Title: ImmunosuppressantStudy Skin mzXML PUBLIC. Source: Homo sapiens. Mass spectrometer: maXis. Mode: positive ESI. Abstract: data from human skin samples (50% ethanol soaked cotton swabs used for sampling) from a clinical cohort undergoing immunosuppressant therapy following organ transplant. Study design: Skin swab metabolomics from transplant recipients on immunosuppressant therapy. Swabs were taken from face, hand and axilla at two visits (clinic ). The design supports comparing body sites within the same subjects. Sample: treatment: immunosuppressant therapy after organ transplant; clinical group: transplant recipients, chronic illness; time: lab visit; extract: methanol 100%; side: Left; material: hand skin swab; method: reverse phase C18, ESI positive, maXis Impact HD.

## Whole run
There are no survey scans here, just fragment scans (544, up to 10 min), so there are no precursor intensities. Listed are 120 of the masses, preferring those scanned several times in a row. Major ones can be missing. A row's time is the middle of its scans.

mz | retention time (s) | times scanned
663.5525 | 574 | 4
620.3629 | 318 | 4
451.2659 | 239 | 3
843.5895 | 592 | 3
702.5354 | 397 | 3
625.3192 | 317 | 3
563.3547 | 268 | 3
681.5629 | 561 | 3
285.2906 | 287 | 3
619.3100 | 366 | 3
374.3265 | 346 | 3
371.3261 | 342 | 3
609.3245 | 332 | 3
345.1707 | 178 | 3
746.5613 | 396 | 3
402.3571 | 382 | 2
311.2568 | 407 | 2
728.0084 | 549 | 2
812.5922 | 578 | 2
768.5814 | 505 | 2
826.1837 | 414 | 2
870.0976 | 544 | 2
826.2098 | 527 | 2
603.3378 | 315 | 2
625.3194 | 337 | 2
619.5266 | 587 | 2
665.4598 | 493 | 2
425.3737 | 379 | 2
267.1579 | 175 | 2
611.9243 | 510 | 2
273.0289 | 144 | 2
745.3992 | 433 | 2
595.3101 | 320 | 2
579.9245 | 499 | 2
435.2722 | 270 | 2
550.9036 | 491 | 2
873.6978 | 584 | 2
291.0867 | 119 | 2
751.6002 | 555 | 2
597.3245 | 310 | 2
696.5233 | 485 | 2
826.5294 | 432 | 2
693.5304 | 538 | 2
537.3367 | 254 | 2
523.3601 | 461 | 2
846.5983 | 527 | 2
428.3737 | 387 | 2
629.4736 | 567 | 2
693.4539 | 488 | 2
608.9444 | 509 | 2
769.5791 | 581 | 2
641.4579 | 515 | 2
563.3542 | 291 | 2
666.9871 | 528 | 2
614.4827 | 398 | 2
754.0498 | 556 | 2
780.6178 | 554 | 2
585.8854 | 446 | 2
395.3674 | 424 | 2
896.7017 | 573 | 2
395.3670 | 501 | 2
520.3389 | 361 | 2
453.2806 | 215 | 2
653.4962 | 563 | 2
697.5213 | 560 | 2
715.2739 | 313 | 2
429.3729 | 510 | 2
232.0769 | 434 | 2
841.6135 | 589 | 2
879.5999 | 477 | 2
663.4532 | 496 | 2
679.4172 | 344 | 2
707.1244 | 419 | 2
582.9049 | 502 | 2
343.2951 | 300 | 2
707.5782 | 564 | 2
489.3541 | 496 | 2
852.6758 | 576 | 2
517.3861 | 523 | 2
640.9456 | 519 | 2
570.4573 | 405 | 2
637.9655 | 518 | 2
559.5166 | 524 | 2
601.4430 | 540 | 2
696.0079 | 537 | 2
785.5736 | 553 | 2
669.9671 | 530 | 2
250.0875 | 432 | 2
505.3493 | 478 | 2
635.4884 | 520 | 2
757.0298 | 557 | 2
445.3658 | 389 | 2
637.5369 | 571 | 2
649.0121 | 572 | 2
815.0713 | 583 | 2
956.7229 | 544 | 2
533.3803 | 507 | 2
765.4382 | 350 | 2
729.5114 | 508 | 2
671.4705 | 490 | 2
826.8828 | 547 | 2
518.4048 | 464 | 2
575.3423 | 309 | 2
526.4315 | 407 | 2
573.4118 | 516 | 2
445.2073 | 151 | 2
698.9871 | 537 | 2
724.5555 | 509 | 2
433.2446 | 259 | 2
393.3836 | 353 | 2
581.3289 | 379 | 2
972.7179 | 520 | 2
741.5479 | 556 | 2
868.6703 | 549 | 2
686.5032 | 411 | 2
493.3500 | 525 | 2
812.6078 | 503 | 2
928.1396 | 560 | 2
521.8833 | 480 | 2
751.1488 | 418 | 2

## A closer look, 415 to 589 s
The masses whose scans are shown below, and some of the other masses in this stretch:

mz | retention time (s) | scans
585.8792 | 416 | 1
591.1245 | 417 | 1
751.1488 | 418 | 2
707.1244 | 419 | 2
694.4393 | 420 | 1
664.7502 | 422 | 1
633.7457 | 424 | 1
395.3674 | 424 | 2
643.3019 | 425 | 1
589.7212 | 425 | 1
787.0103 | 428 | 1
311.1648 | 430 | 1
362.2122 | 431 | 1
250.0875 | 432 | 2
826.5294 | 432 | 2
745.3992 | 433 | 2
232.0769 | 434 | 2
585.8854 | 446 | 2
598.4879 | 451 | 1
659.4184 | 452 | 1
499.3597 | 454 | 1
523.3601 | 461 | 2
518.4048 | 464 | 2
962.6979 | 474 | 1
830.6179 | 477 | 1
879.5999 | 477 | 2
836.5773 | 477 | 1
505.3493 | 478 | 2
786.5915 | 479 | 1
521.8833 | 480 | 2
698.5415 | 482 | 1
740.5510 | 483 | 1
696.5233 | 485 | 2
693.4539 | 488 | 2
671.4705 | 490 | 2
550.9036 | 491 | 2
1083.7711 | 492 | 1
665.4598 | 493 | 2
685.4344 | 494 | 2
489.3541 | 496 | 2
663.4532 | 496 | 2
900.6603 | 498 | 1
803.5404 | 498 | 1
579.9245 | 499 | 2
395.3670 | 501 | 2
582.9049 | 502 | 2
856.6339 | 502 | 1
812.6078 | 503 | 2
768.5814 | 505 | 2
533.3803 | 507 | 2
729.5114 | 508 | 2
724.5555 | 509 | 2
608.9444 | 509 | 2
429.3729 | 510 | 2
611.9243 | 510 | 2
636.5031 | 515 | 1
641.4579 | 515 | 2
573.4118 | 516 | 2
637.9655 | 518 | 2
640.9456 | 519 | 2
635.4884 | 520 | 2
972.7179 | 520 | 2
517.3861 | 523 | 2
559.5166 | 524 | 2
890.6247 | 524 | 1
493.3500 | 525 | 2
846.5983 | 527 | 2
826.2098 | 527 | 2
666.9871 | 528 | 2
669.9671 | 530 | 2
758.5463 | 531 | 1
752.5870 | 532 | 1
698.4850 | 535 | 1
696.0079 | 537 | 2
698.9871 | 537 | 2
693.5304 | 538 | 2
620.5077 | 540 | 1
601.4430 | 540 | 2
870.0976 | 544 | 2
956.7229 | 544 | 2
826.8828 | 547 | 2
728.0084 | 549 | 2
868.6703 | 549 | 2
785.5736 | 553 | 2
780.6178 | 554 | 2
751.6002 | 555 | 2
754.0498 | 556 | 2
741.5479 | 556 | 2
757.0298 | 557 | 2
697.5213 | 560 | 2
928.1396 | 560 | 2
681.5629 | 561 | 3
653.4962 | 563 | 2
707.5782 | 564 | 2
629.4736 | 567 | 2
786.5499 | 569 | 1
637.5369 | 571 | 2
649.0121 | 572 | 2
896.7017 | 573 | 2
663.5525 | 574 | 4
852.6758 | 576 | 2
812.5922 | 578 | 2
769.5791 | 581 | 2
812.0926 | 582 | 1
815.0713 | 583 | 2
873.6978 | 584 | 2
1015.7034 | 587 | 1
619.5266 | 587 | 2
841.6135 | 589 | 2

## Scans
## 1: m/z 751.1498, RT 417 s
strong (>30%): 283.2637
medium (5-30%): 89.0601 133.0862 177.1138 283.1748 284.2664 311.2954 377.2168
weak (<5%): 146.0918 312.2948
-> Low-mass fragments fit 133.0862 C6H13O3+, 89.0601 C4H9O2+.

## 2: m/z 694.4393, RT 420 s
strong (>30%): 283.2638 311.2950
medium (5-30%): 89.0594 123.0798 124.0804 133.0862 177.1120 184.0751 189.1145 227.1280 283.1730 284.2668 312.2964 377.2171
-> Low-mass fragments fit 89.0594 C4H9O2+. Often a marker: 89.0594 (polyethylene glycol unit); isomers are possible.

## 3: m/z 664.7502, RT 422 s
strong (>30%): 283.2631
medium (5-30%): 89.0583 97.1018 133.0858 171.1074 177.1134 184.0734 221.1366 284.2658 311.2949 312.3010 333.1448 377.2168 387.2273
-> Low-mass fragments fit 97.1018 C7H13+.

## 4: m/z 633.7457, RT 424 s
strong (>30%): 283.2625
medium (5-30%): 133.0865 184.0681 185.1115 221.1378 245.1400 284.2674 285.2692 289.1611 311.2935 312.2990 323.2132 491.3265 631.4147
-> Low-mass fragments fit 133.0865 C6H13O3+. Often a marker: 133.0865 (polyethylene glycol unit); isomers are possible.

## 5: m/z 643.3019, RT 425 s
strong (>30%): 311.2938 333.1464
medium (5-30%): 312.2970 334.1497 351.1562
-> The ion is C40H44NaO6+. Confidence 1.00.
Fragment ions: 351.1562 = C20H24NaO4+; 333.1464 = C20H22NaO3+

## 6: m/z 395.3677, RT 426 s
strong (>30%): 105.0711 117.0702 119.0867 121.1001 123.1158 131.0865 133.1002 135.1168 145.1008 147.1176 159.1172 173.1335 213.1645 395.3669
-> Ion formula probably C29H47+. Confidence 0.88. Likely class: Steroids and steroid derivatives.
Fragment ions: 395.3669 = C29H47+ (precursor); 213.1645 = C16H21+; 173.1335 = C13H17+; 159.1172 = C12H15+; 147.1176 = C11H15+; 145.1008 = C11H13+; 135.1168 = C10H15+; 133.1002 = C10H13+; 131.0865 = C10H11+; 117.0702 = C9H9+
Structure candidates, most likely first: Ikshusterol, CCC(CCC(C)C1CCC2C3C(O)C=C4CC(O)CCC4(C)C3CCC12C)C(C)C as [M+H-2H2O]+ (0.19); Stigmast-4-ene-3,6-diol, CCC(CCC(C)C1CCC2C3CC(O)C4=CC(O)CCC4(C)C3CCC12C)C(C)C as [M+H-2H2O]+ (0.04); CCC(CCC(C)C1CCC2C3C=CC4=CC=CCC4(C)C3CCC12C)C(C)C as [M+H]+ (0.04); something else (0.73)

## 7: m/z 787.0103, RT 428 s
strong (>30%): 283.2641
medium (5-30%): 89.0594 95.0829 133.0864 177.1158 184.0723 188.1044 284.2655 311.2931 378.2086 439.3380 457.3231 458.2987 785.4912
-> Low-mass fragments fit 133.0864 C6H13O3+, 89.0594 C4H9O2+. Often a marker: 133.0864 (polyethylene glycol unit); isomers are possible.

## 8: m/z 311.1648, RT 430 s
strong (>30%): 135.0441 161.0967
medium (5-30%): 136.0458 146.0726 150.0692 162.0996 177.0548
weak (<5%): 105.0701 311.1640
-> Putatively Avobenzone (C20H22O3, [M+H]+): COc1ccc(C(=O)CC(=O)c2ccc(C(C)(C)C)cc2)cc1 A positional isomer or stereoisomer could give the same spectrum. Class: Phenylpropanoids and polyketides > Linear 1,3-diarylpropanoids.
Fragment ions: 311.1640 = C20H23O3+ (precursor); 177.0548 = C10H9O3+ (*C(=O)CC(=O)c1ccc(OC)cc1); 161.0967 = C11H13O+ (*C(=O)c1ccc(C(C)(C)C)cc1); 146.0726 = C10H10O+•; 135.0441 = C8H7O2+ methylenedioxybenzyl or methoxybenzoyl; 105.0701 = C8H9+

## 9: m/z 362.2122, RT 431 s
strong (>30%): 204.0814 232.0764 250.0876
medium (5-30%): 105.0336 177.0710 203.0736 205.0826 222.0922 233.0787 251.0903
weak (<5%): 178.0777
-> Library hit: Octocrylene; C24H27NO2; [M+H]+; CCCCC(CC)COC(=O)C(C#N)=C(c1ccccc1)c1ccccc1. Stereochemistry is not determined. Belongs to Benzenoids / Benzene and substituted derivatives.
Fragment ions: 250.0876 = C16H12NO2+ (*OC(=O)C(C#N)=C(c1ccccc1)c1ccccc1); 232.0764 = C16H10NO+ (*C(=O)C(C#N)=C(c1ccccc1)c1ccccc1); 204.0814 = C15H10N+ (*C(C#N)=C(c1ccccc1)c1ccccc1); 177.0710 = C14H9+; 105.0336 = C7H5O+

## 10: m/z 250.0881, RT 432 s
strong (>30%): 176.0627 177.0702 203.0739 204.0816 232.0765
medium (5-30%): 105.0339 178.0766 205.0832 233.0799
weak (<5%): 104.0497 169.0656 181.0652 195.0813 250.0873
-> C16H11NO2, seen as [M+H]+; assigned to 2-Cyano-3,3-diphenylacrylic acid, N#CC(C(=O)O)=C(c1ccccc1)c1ccccc1. Confidence 0.90. Likely class: Benzene and substituted derivatives.
Fragment ions: 250.0873 = C16H12NO2+ (precursor); 232.0765 = C16H10NO+; 204.0816 = C15H10N+; 203.0739 = C15H9N+•; 195.0813 = C14H11O+; 181.0652 = C13H9O+; 177.0702 = C14H9+; 176.0627 = C14H8+•; 169.0656 = C12H9O+; 105.0339 = C7H5O+; 104.0497 = C7H6N+
Structure candidates for C16H11NO2 [M+H]+, most likely first: 2-Cyano-3,3-diphenylacrylic acid, N#CC(C(=O)O)=C(c1ccccc1)c1ccccc1 (0.90); something else (0.10)

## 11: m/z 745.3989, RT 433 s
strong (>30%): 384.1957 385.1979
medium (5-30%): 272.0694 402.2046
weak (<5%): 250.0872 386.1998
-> Comes out with scan 9, and the two masses fit one molecule, C24H27NO2, as [M+H]+ there and [2M+Na]+ here. That would make the ion C48H54N2NaO4+.
Fragment ions: 250.0872 = C16H12NO2+

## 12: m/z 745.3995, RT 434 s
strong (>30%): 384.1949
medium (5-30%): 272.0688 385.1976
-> Elutes with scan 9, and the two masses fit one molecule, C24H27NO2, as [M+H]+ there and [2M+Na]+ here. The ion is then C48H54N2NaO4+.
Fragment ions: 272.0688 = C16H11NNaO2+

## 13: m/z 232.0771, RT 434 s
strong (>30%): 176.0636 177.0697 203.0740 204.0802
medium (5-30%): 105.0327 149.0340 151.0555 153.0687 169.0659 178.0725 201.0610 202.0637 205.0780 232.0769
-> Appears at about the same time as scan 10, and together they fit one molecule, C16H11NO2, as [M+H]+ there and [M+H-H2O]+ here. So this ion is probably C16H10NO+.
Fragment ions: 232.0769 = C16H10NO+ (precursor); 204.0802 = C15H10N+; 203.0740 = C15H9N+•; 177.0697 = C14H9+; 105.0327 = C7H5O+

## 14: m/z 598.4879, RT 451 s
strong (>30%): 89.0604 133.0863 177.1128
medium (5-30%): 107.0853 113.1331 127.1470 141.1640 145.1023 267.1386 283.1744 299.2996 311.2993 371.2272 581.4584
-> Likely formula C31H64O9 ([M+NH4]+, ion C31H68NO9+). Confidence 0.99.
Fragment ions: 371.2272 = C16H35O9+; 283.1744 = C12H27O7+; 145.1023 = C11H13+; 141.1640 = C10H21+; 113.1331 = C8H17+; 107.0853 = C8H11+

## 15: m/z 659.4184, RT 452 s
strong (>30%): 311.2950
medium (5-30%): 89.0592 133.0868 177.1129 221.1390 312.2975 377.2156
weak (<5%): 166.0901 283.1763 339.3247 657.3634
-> Low-mass fragments fit 133.0868 C6H13O3+, 89.0592 C4H9O2+.

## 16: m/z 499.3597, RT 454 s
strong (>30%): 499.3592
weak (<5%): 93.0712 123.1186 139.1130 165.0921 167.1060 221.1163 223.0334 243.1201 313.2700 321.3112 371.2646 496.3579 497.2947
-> Ion formula probably C26H52NaO7+. Another ion of the same compound would help confirm this.

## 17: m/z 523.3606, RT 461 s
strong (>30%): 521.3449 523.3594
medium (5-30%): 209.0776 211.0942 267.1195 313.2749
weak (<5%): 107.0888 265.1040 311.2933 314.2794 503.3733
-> The ion is C28H52NaO7+.

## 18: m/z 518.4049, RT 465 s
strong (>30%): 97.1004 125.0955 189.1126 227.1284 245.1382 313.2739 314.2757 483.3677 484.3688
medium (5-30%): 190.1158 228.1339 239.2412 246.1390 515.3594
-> Ion formula probably C28H56NO7+.
Fragment ions: 483.3677 = C28H51O6+; 313.2739 = C19H37O3+; 245.1382 = C12H21O5+; 227.1284 = C12H19O4+; 189.1126 = C9H17O4+; 125.0955 = C8H13O+; 97.1004 = C7H13+

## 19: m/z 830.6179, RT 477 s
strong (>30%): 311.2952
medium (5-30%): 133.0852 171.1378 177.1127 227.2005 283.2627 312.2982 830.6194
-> Likely formula C42H84O14 ([M+NH4]+, ion C42H88NO14+). Confidence 0.94. Likely class: Fatty Acyls.
Fragment ions: 830.6194 = C42H88NO14+ (precursor); 311.2952 = C20H39O2+; 227.2005 = C14H27O2+; 177.1127 = C8H17O4+; 171.1378 = C10H19O2+; 133.0852 = C6H13O3+
Structure candidates for C42H84O14 [M+NH4]+, most likely first: CCCCCCCCCCCCCCCCCC(=O)OCCOCCOCCOCCOCCOCCOCCOCCOCCOCCOCCOCCO (0.49); CC(CCC(C(=O)OCCOCCOCCOCCOCCOCCOCCOCCOCCOCCOCCOCCO)C(C)CC(C)(C)C)CC(C)(C)C (0.03); something else (0.48)

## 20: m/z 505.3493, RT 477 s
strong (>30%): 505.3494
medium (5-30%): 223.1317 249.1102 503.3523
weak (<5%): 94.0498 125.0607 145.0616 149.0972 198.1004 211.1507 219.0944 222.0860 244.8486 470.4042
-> Ion formula probably C30H49O6+. A better scan would help confirm this.

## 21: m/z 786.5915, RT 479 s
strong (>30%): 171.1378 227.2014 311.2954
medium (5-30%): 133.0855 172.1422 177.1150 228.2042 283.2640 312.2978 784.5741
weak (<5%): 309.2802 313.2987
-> Likely formula C40H80O13 ([M+NH4]+, ion C40H84NO13+). Confidence 0.94.
Fragment ions: 311.2954 = C20H39O2+; 309.2802 = C20H37O2+; 227.2014 = C14H27O2+; 171.1378 = C10H19O2+; 133.0855 = C6H13O3+
Structure candidates for C40H80O13 [M+NH4]+, most likely first: CCCCCCCCCCCCCCCCCC(=O)OCCOCCOCCOCCOCCOCCOCCOCCOCCOCCOCCO (0.50); CC(C)CCCCCCCCCCCCCCC(=O)OCCOCCOCCOCCOCCOCCOCCOCCOCCOCCOCCO (in silico) (0.03); something else (0.47)

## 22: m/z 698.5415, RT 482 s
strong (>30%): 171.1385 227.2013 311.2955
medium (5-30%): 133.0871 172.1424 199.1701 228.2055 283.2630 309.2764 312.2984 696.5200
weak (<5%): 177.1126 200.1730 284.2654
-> Likely formula C36H72O11 ([M+NH4]+, ion C36H76NO11+). Confidence 0.95. Likely class: Fatty Acyls.
Fragment ions: 311.2955 = C20H39O2+; 227.2013 = C14H27O2+; 199.1701 = C12H23O2+; 177.1126 = C8H17O4+; 171.1385 = C10H19O2+
Structure candidates for C36H72O11 [M+NH4]+, most likely first: CCCCCCCCCCCCCCCCCC(=O)OCCOCCOCCOCCOCCOCCOCCOCCOCCO (0.48); something else (0.52)

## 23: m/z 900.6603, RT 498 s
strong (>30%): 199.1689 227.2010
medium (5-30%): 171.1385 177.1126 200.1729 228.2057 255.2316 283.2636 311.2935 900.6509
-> Likely formula C46H90O15 ([M+NH4]+, ion C46H94NO15+). Confidence 0.91.
Fragment ions: 311.2935 = C20H39O2+; 255.2316 = C16H31O2+; 227.2010 = C14H27O2+; 199.1689 = C12H23O2+; 177.1126 = C8H17O4+; 171.1385 = C10H19O2+
Structure candidates for C46H90O15 [M+NH4]+, most likely first: CCCCCCCCCCCC(=O)OCCOCCOCCOCCOCCOCCOCCOCCOCCOCCOCCOCCOC(=O)CCCCCCCCC (0.48); CCCCCCCCCCCCCC(=O)OCCOCCOCCOCCOCCOCCOCCOCCOCCOCCOCCOCCOC(=O)CCCCCCC (in silico) (0.08); something else (0.44)

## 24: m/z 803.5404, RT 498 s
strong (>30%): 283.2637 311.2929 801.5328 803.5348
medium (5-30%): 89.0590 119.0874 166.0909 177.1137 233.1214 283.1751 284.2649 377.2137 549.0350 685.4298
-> The ion is C48H76NaO8+. A better scan would help confirm this. Confidence 0.96.
Fragment ions: 311.2929 = C20H39O2+; 283.1751 = C12H27O7+

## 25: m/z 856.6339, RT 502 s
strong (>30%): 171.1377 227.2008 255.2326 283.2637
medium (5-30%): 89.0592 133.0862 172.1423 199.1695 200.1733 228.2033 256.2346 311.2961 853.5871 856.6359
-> Likely formula C44H86O14 ([M+NH4]+, ion C44H90NO14+). Confidence 0.91.
Fragment ions: 856.6359 = C44H90NO14+ (precursor); 311.2961 = C20H39O2+; 255.2326 = C16H31O2+; 227.2008 = C14H27O2+; 199.1695 = C12H23O2+; 171.1377 = C10H19O2+; 133.0862 = C6H13O3+; 89.0592 = C4H9O2+
Structure candidates for C44H86O14 [M+NH4]+, most likely first: CCCCCCCCCCCC(=O)OCCOCCOCCOCCOCCOCCOCCOCCOCCOCCOCCOC(=O)CCCCCCCCC (0.25); CCCCCCCCCCCCCC(=O)OCCOCCOCCOCCOCCOCCOCCOCCOCCOCCOCCOC(=O)CCCCCCC (in silico) (0.16); something else (0.59)

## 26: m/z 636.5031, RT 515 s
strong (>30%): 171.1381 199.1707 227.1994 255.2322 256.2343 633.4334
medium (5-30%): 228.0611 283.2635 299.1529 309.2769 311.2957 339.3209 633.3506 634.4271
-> Likely formula C34H66O9 ([M+NH4]+, ion C34H70NO9+). A better scan would help confirm this. Confidence 0.90.
Fragment ions: 311.2957 = C20H39O2+; 309.2769 = C20H37O2+; 255.2322 = C16H31O2+; 227.1994 = C14H27O2+; 171.1381 = C10H19O2+
Structure candidates for C34H66O9 [M+NH4]+, most likely first: CCCCCCCCCCCCCC(=O)OCCOCCOCCOCCOCCOCCOC(=O)CCCCCCC (in silico) (0.16); CCCCCCCCCCCC(=O)OCCOCCOCCOCCOCCOCCOC(=O)CCCCCCCCC (0.03); something else (0.81)

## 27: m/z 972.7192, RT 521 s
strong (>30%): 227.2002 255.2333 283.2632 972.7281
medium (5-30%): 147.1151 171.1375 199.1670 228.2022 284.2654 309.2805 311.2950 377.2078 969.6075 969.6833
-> Likely formula C50H98O16 ([M+NH4]+, ion C50H102NO16+). A better scan would help confirm this. Confidence 0.87.
Fragment ions: 972.7281 = C50H102NO16+ (precursor); 311.2950 = C20H39O2+; 309.2805 = C20H37O2+; 255.2333 = C16H31O2+; 227.2002 = C14H27O2+; 171.1375 = C10H19O2+

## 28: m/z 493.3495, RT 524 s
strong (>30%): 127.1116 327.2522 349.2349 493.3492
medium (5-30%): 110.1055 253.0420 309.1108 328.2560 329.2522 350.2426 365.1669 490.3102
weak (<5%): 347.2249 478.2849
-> Ion formula probably C27H50NaO6+.
Fragment ions: 493.3492 = C27H50NaO6+ (precursor); 349.2349 = C19H34NaO4+; 127.1116 = C8H15O+

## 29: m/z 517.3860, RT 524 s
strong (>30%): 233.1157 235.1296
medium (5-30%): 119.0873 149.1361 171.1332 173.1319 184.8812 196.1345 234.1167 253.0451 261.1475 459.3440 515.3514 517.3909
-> Likely formula C30H54O5 ([M+Na]+, ion C30H54NaO5+). A better scan would help confirm this. Confidence 0.82.
Fragment ions: 517.3909 = C30H54NaO5+ (precursor); 459.3440 = C27H48NaO4+; 235.1296 = C12H20NaO3+; 233.1157 = C12H18NaO3+; 173.1319 = C13H17+

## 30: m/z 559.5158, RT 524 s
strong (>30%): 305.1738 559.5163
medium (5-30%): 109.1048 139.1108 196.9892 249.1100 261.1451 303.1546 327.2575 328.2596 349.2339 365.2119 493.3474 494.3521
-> Ion formula probably C34H68N2NaO2+. Another ion of the same compound would help confirm this.

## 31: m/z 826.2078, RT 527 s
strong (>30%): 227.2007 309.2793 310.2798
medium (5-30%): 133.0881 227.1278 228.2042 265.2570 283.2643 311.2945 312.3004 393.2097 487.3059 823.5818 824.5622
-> Unassigned.

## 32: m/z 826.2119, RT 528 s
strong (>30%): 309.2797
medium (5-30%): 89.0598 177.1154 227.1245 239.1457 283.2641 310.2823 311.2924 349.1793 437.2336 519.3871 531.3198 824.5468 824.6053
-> Low-mass fragments fit 89.0598 C4H9O2+.

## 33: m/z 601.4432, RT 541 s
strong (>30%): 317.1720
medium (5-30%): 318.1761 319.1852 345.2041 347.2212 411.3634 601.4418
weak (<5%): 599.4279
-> Ion formula probably C37H61O6+. A better scan would help confirm this.

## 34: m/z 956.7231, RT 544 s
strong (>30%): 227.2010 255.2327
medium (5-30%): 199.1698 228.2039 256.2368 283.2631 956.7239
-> Likely formula C50H98O15 ([M+NH4]+, ion C50H102NO15+). Confidence 0.89.
Fragment ions: 956.7239 = C50H102NO15+ (precursor); 255.2327 = C16H31O2+; 227.2010 = C14H27O2+; 199.1698 = C12H23O2+
Structure candidates for C50H98O15 [M+NH4]+, most likely first: CCCCCCCCCCCCCC(=O)OCCOCCOCCOCCOCCOCCOCCOCCOCCOCCOCCOCCOC(=O)CCCCCCCCCCC (in silico) (0.22); something else (0.78)

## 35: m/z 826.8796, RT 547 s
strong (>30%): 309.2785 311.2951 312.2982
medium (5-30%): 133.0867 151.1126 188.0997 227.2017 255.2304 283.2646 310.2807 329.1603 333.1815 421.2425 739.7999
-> Low-mass fragments fit 151.1126 C10H15O+, 133.0867 C6H13O3+.

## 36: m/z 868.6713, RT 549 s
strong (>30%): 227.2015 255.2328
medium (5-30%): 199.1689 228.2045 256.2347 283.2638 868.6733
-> Likely formula C46H90O13 ([M+NH4]+, ion C46H94NO13+). Confidence 0.92.
Fragment ions: 255.2328 = C16H31O2+; 227.2015 = C14H27O2+; 199.1689 = C12H23O2+
Structure candidates for C46H90O13 [M+NH4]+, most likely first: CCCCCCCCCCCCCC(=O)OCCOCCOCCOCCOCCOCCOCCOCCOCCOCCOC(=O)CCCCCCCCCCC (in silico) (0.22); something else (0.78)

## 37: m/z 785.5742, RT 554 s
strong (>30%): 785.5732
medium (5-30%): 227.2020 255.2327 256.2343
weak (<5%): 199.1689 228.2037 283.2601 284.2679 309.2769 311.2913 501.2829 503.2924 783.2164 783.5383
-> The ion is C42H82NaO11+. Another ion of the same compound would help confirm this.

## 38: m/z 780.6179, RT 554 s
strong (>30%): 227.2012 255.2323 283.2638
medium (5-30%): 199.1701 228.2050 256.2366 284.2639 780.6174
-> Likely formula C42H82O11 ([M+NH4]+, ion C42H86NO11+). Confidence 0.91. Likely class: Glycerolipids. A better scan would help confirm this.
Fragment ions: 780.6174 = C42H86NO11+ (precursor); 255.2323 = C16H31O2+; 227.2012 = C14H27O2+; 199.1701 = C12H23O2+
Structure candidates for C42H82O11 [M+NH4]+, most likely first: CCCCCCCCCCCCCC(=O)OCCOCCOCCOCCOCCOCCOCCOCCOC(=O)CCCCCCCCCCC (in silico) (0.19); something else (0.81)

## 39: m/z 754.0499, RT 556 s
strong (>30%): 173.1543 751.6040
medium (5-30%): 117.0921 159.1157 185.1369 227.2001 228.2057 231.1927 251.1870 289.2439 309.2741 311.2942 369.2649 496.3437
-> Low-mass fragments fit 173.1543 C10H21O2+, 117.0921 C6H13O2+.

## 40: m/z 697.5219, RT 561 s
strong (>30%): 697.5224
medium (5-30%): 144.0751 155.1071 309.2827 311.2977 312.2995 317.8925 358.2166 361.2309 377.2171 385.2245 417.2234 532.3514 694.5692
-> Ion formula probably C38H74NaO9+. Another ion of the same compound would help confirm this.

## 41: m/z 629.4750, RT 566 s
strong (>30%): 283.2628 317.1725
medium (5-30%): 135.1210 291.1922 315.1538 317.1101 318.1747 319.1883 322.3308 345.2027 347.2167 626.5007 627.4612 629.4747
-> Ion formula probably C37H66NaO6+. Another ion of the same compound would help confirm this. Confidence 0.71.
Fragment ions: 629.4747 = C37H66NaO6+ (precursor); 345.2027 = C19H30NaO4+; 319.1883 = C17H28NaO4+; 317.1725 = C17H26NaO4+; 291.1922 = C16H28NaO3+

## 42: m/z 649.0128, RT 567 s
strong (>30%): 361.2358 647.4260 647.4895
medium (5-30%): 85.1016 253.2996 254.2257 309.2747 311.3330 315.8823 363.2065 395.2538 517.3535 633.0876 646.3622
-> Low-mass fragments fit 85.1016 C6H13+.

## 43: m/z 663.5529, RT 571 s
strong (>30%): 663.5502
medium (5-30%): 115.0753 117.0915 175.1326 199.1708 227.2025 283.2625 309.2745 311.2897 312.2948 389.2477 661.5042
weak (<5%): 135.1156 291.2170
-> Low-mass fragments fit 117.0915 C6H13O2+.

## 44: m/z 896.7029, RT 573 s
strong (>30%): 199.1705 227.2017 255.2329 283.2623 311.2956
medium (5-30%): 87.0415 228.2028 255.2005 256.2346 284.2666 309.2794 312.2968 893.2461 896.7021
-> Tentatively CCCCCCCCCCCCCCCC(=O)OCCOCCOCCOCCOCCOCCOCCOCCOCCOCCOC(=O)CCCCCCCCCCC or a related isomer (C48H94O13, [M+NH4]+). Confidence 0.51. Likely class: Glycerolipids.
Fragment ions: 896.7021 = C48H98NO13+ (precursor); 311.2956 = C20H39O2+; 309.2794 = C20H37O2+; 255.2329 = C16H31O2+; 227.2017 = C14H27O2+; 199.1705 = C12H23O2+
Structure candidates for C48H94O13 [M+NH4]+, most likely first: CCCCCCCCCCCCCCCC(=O)OCCOCCOCCOCCOCCOCCOCCOCCOCCOCCOC(=O)CCCCCCCCCCC (0.33); CCCCCCCCCCCCCCCCCC(=O)OCCOCCOCCOCCOCCOCCOCCOCCOCCOCCOC(=O)CCCCCCCCC (0.29); something else (0.38)

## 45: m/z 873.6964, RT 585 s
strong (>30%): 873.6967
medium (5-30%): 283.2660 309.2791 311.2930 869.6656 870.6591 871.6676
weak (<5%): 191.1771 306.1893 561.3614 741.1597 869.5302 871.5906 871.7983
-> No confident match or formula.

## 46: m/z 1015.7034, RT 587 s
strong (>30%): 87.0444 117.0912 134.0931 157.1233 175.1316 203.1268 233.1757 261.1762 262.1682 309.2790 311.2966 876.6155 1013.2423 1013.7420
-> Low-mass fragments fit 157.1233 C9H17O2+, 87.0444 C4H7O2+.

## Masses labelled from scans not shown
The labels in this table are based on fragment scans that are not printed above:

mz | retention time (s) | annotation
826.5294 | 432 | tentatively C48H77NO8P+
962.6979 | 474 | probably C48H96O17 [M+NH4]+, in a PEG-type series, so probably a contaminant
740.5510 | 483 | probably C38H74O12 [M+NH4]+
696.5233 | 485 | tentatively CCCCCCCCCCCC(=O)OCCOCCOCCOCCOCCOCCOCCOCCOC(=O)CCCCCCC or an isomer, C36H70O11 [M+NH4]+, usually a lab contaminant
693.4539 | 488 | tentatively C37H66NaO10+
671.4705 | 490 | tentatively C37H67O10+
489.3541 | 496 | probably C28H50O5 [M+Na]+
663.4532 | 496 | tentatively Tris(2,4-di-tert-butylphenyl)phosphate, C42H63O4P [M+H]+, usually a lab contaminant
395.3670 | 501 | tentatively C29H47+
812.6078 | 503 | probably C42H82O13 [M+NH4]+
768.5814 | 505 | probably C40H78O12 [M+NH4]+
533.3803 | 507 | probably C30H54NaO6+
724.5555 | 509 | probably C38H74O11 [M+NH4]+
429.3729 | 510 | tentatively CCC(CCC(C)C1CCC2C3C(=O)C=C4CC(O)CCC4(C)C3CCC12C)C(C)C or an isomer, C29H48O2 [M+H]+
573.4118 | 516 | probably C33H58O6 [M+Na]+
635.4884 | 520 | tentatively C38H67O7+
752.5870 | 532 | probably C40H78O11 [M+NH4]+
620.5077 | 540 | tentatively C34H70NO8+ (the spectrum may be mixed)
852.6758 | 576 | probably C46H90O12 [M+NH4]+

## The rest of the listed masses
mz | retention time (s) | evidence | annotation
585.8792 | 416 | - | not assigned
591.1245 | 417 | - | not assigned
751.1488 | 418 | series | likely an ethoxylated polymer, one of a series with steps of C2H4O
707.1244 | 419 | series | likely an ethoxylated polymer, one of a series with steps of C2H4O
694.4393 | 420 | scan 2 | not assigned
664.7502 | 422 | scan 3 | not assigned
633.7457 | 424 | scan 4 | not assigned
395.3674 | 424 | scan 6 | tentatively C29H47+
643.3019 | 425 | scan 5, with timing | probably [2M+Na]+ of the molecule that gives 311.1648 (putatively Avobenzone)
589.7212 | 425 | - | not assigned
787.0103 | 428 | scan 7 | not assigned
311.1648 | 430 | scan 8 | putatively Avobenzone, C20H22O3 [M+H]+
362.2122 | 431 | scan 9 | putatively Octocrylene, C24H27NO2 [M+H]+, usually a lab contaminant
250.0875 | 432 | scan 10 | 2-Cyano-3,3-diphenylacrylic acid, C16H11NO2 [M+H]+
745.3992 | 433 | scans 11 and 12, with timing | probably [2M+Na]+ of the molecule that gives 362.2122 (putatively Octocrylene), usually a lab contaminant
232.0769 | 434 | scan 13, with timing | probably [M+H-H2O]+ of the molecule that gives 250.0875 (2-Cyano-3,3-diphenylacrylic acid)
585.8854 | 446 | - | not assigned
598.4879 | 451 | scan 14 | probably C31H64O9 [M+NH4]+
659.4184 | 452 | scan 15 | not assigned
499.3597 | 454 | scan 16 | tentatively C26H52NaO7+
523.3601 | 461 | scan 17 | probably C28H52NaO7+
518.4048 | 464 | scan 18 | tentatively C28H56NO7+
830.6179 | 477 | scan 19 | probably C42H84O14 [M+NH4]+, in a PEG-type series, so probably a contaminant
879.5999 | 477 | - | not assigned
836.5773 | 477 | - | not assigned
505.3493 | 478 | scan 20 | tentatively C30H49O6+
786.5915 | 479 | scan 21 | probably C40H80O13 [M+NH4]+, in a PEG-type series, so probably a contaminant
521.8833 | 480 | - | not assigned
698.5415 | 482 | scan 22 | probably C36H72O11 [M+NH4]+, in a PEG-type series, so probably a contaminant
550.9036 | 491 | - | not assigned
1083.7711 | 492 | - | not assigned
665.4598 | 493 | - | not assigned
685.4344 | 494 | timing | probably [M+Na]+ of the molecule that gives 663.4532 (tentatively Tris(2,4-di-tert-butylphenyl)phosphate), usually a lab contaminant
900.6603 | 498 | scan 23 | probably C46H90O15 [M+NH4]+
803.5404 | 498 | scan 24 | probably C48H76NaO8+
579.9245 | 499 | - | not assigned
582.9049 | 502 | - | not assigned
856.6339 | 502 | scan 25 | probably C44H86O14 [M+NH4]+
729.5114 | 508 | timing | probably [M+Na]+ of the molecule that gives 724.5555 (C38H74O11)
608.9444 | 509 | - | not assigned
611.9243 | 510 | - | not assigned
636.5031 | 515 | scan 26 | probably C34H66O9 [M+NH4]+
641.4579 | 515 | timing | probably [M+Na]+ of the molecule that gives 636.5031 (C34H66O9)
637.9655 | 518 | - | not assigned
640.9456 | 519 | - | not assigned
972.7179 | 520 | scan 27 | probably C50H98O16 [M+NH4]+
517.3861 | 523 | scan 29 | probably C30H54O5 [M+Na]+
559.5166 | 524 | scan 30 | tentatively C34H68N2NaO2+
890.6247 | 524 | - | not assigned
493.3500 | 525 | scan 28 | tentatively C27H50NaO6+
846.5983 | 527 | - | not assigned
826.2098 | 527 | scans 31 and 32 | not assigned
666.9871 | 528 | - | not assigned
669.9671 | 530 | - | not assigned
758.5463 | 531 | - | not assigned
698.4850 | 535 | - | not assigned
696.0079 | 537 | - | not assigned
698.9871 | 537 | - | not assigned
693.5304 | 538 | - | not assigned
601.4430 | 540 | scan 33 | tentatively C37H61O6+
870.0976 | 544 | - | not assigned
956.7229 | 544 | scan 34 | probably C50H98O15 [M+NH4]+
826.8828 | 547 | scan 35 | not assigned
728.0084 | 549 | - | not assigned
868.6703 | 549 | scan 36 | probably C46H90O13 [M+NH4]+
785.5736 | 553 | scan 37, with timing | probably [M+Na]+ of the molecule that gives 780.6178 (C42H82O11)
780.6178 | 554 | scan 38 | probably C42H82O11 [M+NH4]+
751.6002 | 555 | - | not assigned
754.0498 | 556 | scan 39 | not assigned
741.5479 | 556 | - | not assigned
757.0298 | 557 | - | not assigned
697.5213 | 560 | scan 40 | tentatively C38H74NaO9+
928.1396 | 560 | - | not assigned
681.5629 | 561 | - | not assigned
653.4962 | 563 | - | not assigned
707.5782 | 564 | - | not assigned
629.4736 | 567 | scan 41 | tentatively C37H66NaO6+
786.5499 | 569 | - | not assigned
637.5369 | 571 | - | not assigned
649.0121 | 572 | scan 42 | not assigned
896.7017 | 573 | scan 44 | tentatively CCCCCCCCCCCCCCCC(=O)OCCOCCOCCOCCOCCOCCOCCOCCOCCOCCOC(=O)CCCCCCCCCCC or an isomer, C48H94O13 [M+NH4]+, usually a lab contaminant
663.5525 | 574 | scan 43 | not assigned
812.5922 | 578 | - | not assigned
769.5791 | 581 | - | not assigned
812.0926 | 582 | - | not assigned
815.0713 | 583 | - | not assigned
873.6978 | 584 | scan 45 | not assigned
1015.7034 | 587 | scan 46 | not assigned
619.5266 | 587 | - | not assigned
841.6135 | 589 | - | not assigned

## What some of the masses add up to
- At 430 s, 2 masses probably come from one molecule, putatively Avobenzone (C20H22O3): 311.1648 [M+H]+ and 643.3019 [2M+Na]+.
- At 431 s, 2 masses probably come from one molecule, putatively Octocrylene (C24H27NO2), usually a lab contaminant: 362.2122 [M+H]+ and 745.3992 [2M+Na]+.
- At 432 s, 2 masses probably come from one molecule, 2-Cyano-3,3-diphenylacrylic acid (C16H11NO2): 250.0875 [M+H]+ and 232.0769 [M+H-H2O]+.
- At 496 s, 2 masses probably come from one molecule, tentatively Tris(2,4-di-tert-butylphenyl)phosphate (C42H63O4P), usually a lab contaminant: 663.4532 [M+H]+ and 685.4344 [M+Na]+.
- At 509 s, 2 masses probably come from one molecule, C38H74O11: 724.5555 [M+NH4]+ and 729.5114 [M+Na]+.
- At 515 s, 2 masses probably come from one molecule, C34H66O9: 636.5031 [M+NH4]+ and 641.4579 [M+Na]+.
- At 554 s, 2 masses probably come from one molecule, C42H82O11: 780.6178 [M+NH4]+ and 785.5736 [M+Na]+.